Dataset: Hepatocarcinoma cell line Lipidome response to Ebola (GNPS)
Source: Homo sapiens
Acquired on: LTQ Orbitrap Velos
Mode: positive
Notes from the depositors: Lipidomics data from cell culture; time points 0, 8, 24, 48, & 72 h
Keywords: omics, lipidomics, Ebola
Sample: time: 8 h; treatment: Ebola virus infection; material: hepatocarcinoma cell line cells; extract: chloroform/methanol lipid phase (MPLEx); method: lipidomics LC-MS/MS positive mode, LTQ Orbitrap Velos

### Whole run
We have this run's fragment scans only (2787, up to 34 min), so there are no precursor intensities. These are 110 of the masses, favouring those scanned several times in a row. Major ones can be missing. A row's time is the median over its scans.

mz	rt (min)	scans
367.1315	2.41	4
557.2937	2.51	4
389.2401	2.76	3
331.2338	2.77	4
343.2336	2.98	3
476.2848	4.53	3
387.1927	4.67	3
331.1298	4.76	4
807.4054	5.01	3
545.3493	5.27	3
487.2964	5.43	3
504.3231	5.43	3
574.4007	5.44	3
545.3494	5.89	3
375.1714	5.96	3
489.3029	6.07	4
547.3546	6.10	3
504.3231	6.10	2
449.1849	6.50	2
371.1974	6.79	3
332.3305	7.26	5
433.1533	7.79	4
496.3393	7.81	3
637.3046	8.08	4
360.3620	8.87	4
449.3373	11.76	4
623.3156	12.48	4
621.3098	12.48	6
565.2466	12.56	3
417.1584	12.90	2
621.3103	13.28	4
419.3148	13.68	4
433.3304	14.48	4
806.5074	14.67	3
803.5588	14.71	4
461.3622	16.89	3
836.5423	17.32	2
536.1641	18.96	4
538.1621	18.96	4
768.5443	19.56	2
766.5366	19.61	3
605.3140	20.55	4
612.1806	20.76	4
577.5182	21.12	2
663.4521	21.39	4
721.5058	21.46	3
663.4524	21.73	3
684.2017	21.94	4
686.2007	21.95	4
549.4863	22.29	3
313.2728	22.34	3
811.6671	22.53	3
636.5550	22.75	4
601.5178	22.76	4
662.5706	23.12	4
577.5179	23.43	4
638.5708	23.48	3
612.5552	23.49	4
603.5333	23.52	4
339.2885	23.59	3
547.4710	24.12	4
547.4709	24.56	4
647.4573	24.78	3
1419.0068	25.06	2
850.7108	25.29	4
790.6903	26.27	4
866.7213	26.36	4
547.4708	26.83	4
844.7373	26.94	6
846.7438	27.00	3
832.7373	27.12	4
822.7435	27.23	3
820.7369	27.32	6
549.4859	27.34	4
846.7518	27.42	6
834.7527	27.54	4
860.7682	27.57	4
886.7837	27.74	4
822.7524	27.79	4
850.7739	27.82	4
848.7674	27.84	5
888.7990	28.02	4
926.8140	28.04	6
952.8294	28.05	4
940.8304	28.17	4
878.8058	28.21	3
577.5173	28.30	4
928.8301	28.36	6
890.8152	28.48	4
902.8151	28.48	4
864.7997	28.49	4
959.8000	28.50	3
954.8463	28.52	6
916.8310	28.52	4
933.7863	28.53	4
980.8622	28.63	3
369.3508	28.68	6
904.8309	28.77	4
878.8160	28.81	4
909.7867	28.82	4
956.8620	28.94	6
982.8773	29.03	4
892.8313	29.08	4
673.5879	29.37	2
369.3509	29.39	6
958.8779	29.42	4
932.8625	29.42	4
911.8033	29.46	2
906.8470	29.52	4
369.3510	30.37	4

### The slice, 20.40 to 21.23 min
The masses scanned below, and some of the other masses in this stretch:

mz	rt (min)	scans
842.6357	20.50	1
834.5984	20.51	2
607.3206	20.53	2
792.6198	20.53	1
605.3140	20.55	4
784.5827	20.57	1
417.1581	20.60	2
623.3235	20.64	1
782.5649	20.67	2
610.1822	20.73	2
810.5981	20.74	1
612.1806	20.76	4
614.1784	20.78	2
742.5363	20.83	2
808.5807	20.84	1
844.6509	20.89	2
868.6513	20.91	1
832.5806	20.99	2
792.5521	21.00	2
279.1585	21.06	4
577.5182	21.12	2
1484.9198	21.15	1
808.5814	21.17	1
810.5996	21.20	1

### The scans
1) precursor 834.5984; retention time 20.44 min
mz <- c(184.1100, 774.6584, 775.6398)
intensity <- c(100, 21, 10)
Likely the lipid PC 40:6 (C48H84NO8P, [M+H]+). (p = 0.86).
Peaks: 184.1100 C6H19NO3P+

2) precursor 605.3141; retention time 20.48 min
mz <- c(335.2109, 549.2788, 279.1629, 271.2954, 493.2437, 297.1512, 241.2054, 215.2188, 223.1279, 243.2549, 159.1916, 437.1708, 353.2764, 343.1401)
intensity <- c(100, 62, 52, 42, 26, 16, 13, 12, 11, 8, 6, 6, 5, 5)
The ion is C33H51O6P2+. This scan alone may not settle the call.

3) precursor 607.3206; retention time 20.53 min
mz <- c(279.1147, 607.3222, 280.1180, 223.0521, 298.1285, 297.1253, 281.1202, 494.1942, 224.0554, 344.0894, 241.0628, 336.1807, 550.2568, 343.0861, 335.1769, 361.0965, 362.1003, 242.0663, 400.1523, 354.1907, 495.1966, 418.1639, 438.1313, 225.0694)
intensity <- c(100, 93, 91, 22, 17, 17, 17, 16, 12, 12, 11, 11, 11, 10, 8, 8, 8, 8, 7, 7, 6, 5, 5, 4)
Tentative composition C33H51O6P2+. The selected precursor is its M+2 isotope peak.

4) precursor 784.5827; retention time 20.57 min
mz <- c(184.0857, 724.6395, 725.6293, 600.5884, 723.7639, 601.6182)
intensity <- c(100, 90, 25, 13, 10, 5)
The ion is C44H83NO8P+. Some main peaks are unassigned, so the spectrum may be mixed.

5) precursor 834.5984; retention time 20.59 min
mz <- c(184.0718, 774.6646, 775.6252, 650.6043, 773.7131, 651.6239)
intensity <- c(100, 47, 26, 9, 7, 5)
The ion is C48H85NO8P+.

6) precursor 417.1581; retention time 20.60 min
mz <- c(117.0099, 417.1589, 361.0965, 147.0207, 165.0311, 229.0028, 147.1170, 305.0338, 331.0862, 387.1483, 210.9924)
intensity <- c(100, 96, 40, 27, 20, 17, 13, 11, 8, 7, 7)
[M+H]+ of C19H30O6P2; best candidate, uncertain: CC(C)(C)c1ccc(OP2OCC3(COP(O)OC3)CO2)c(C(C)(C)C)c1. (p = 0.57).
Ranked candidates for C19H30O6P2 [M+H]+: CC(C)(C)c1ccc(OP2OCC3(COP(O)OC3)CO2)c(C(C)(C)C)c1: 0.57; CC(C)(C)c1cccc(C(C)(C)C)c1OP1OCC2(COP(O)OC2)CO1 (in silico): 0.03; not listed: 0.40
Peaks: 147.0207 C5H8O3P+; 147.1170 C11H15+; 210.9924 C5H9O5P2+; 229.0028 C5H11O6P2+; 305.0338 C11H15O6P2+; 331.0862 C14H21O5P2+ loss of C5H10O; 361.0965 C15H23O6P2+ loss of C4H8; 387.1483 C18H29O5P2+ loss of CH2O; 417.1589 C19H31O6P2+ precursor

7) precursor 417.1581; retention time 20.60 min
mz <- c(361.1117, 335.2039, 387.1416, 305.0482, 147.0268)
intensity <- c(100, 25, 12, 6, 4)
The ion is C19H31O6P2+. This scan alone may not settle the call.

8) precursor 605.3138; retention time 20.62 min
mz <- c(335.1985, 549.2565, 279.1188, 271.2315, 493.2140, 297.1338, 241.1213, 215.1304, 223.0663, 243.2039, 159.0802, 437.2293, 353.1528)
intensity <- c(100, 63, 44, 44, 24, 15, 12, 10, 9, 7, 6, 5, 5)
The ion is C33H51O6P2+. This scan alone may not settle the call.

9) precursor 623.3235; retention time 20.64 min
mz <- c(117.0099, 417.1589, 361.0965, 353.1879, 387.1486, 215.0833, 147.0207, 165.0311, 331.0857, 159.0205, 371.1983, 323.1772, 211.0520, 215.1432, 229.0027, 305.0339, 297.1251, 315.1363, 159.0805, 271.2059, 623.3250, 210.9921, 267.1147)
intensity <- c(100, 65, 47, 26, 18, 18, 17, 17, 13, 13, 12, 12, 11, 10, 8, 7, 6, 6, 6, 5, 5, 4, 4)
Tentative composition C33H53O7P2+. Another ion of the same compound would help confirm this. (p = 0.66).
Peaks: 147.0207 C5H8O3P+; 159.0205 C6H8O3P+; 159.0805 C11H11O+; 165.0311 C5H10O4P+; 210.9921 C5H9O5P2+; 211.0520 C10H12O3P+; 215.0833 C10H16O3P+; 215.1432 C15H19O+; 229.0027 C5H11O6P2+; 267.1147 C14H20O3P+; 271.2059 C19H27O+; 297.1251 C15H22O4P+; 305.0339 C11H15O6P2+; 323.1772 C18H28O3P+; 331.0857 C14H21O5P2+; 353.1879 C19H30O4P+; 361.0965 C15H23O6P2+; 387.1486 C18H29O5P2+; 417.1589 C19H31O6P2+; 623.3250 C33H53O7P2+ precursor

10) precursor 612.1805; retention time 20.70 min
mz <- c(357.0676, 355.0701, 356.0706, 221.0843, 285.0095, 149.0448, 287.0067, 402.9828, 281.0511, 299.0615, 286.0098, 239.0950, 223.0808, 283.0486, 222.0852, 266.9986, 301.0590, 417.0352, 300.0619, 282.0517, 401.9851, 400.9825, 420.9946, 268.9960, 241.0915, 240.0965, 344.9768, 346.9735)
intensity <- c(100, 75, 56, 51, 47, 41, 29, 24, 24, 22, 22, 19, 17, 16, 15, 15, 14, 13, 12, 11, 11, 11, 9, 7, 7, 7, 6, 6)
Small ions: 149.0448 C5H9O5+. Formula: undetermined. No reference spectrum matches.

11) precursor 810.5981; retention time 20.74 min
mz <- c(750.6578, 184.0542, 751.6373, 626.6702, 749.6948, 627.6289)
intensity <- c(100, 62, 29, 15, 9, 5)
Tentative composition C46H85NO8P+. This scan alone may not settle the call. Some main peaks are unassigned, so the spectrum may be mixed.

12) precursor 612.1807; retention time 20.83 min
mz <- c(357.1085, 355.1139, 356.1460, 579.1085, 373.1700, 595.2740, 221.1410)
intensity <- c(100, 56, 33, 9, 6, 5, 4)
Ranked ion formulas (unconfirmed): C29H30N3O12+, score 0.16. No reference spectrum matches.

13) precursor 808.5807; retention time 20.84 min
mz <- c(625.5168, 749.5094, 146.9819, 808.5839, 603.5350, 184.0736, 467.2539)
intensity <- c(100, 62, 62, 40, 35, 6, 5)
The ion is C44H84NNaO8P+. (p = 0.95). Class: Glycerophospholipids.
Peaks: 146.9819 C2H5NaO4P+; 467.2539 C23H41NaO6P+; 603.5350 C39H71O4+; 749.5094 C41H75NaO8P+ loss of C3H9N; 808.5839 C44H84NNaO8P+ precursor

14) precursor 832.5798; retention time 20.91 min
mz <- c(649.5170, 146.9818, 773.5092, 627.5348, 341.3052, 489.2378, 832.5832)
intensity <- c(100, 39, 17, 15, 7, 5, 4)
A weak lead: PC 38:4, C46H84NO8P, [M+Na]+. (p = 0.50).
Peaks: 146.9818 C2H5NaO4P+; 341.3052 C21H41O3+; 489.2378 C25H39NaO6P+; 773.5092 C43H75NaO8P+ loss of C3H9N; 832.5832 C46H84NNaO8P+ precursor

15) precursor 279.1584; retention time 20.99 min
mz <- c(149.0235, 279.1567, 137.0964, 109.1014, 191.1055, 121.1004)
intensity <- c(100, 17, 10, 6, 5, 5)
[M+H]+ of C16H22O4; a weak lead is Dibutyl phthalate, CCCCOC(=O)c1ccccc1C(=O)OCCCC or something close to it. (p = 0.50). Class: Benzene and substituted derivatives.
Peaks: 109.1014 C8H13+; 121.1004 C9H13+; 137.0964 C9H13O+; 149.0235 C8H5O3+; 279.1567 C16H23O4+ precursor

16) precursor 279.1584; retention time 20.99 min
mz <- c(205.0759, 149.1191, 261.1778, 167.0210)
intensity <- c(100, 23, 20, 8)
The ion is C16H23O4+. This scan alone may not settle the call. Some main peaks are unassigned, so the spectrum may be mixed.

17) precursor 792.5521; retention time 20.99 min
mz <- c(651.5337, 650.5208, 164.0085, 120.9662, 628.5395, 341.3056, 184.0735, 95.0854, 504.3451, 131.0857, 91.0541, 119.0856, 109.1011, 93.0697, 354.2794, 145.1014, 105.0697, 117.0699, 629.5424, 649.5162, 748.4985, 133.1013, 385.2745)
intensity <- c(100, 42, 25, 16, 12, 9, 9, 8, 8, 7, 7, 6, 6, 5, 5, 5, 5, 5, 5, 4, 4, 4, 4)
The ion is C45H79NO8P+.

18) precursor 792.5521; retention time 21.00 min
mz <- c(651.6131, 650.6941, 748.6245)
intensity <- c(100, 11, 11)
The ion is C45H79NO8P+. This scan alone may not settle the call. Some main peaks are unassigned, so the spectrum may be mixed.

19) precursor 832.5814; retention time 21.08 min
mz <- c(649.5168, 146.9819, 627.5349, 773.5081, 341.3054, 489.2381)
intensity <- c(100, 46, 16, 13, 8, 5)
A weak lead: PC 38:4, C46H84NO8P, [M+Na]+. (p = 0.50).
Peaks: 146.9819 C2H5NaO4P+; 341.3054 C21H41O3+; 489.2381 C25H39NaO6P+; 773.5081 C43H75NaO8P+ loss of C3H9N

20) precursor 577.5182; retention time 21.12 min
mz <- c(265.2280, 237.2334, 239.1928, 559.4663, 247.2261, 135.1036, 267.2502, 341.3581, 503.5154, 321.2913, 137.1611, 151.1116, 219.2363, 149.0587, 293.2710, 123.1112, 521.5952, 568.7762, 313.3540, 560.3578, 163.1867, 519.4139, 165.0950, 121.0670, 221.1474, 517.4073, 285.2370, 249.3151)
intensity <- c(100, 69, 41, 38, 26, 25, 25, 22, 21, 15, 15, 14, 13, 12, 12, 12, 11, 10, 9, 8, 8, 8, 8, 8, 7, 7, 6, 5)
The ion is C37H69O4+. This scan alone may not settle the call.

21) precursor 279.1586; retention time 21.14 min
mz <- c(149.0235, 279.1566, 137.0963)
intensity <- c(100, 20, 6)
[M+H]+ of C16H22O4; a weak lead is Dibutyl phthalate, CCCCOC(=O)c1ccccc1C(=O)OCCCC or something close to it. (p = 0.50). Class: Benzene and substituted derivatives.
Peaks: 137.0963 C9H13O+; 149.0235 C8H5O3+; 279.1566 C16H23O4+ precursor

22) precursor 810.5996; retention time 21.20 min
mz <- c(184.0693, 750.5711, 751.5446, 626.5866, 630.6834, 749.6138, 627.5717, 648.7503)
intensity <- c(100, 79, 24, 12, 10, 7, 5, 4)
Tentative composition C46H85NO8P+.

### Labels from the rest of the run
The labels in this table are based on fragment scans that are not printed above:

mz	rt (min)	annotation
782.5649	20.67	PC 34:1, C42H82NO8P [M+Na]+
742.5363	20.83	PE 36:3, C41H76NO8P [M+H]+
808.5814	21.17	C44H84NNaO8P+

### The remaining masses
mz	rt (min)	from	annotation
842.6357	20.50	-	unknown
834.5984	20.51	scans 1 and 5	likely PC 40:6, C48H84NO8P [M+H]+
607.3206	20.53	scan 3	perhaps an isotope peak of C33H51O6P2+
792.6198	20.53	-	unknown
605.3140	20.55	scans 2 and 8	probably C33H51O6P2+
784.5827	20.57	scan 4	probably C44H83NO8P+ (the spectrum may be mixed)
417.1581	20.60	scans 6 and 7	tentatively CC(C)(C)c1ccc(OP2OCC3(COP(O)OC3)CO2)c(C(C)(C)C)c1, C19H30O6P2 [M+H]+, usually a lab contaminant
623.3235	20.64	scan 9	tentatively C33H53O7P2+
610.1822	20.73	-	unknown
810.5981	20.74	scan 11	tentatively C46H85NO8P+ (the spectrum may be mixed)
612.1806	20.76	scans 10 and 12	unknown
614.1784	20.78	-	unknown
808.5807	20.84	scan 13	C44H84NNaO8P+
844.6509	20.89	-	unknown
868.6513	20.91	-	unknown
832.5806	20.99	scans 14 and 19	tentatively PC 38:4, C46H84NO8P [M+Na]+
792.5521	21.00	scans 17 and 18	probably C45H79NO8P+
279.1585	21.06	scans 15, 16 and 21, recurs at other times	tentatively Dibutyl phthalate or an isomer, C16H22O4 [M+H]+, usually a lab contaminant (perhaps background, or a peak's tail)
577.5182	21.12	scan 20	probably C37H69O4+
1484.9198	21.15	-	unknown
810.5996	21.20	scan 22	tentatively C46H85NO8P+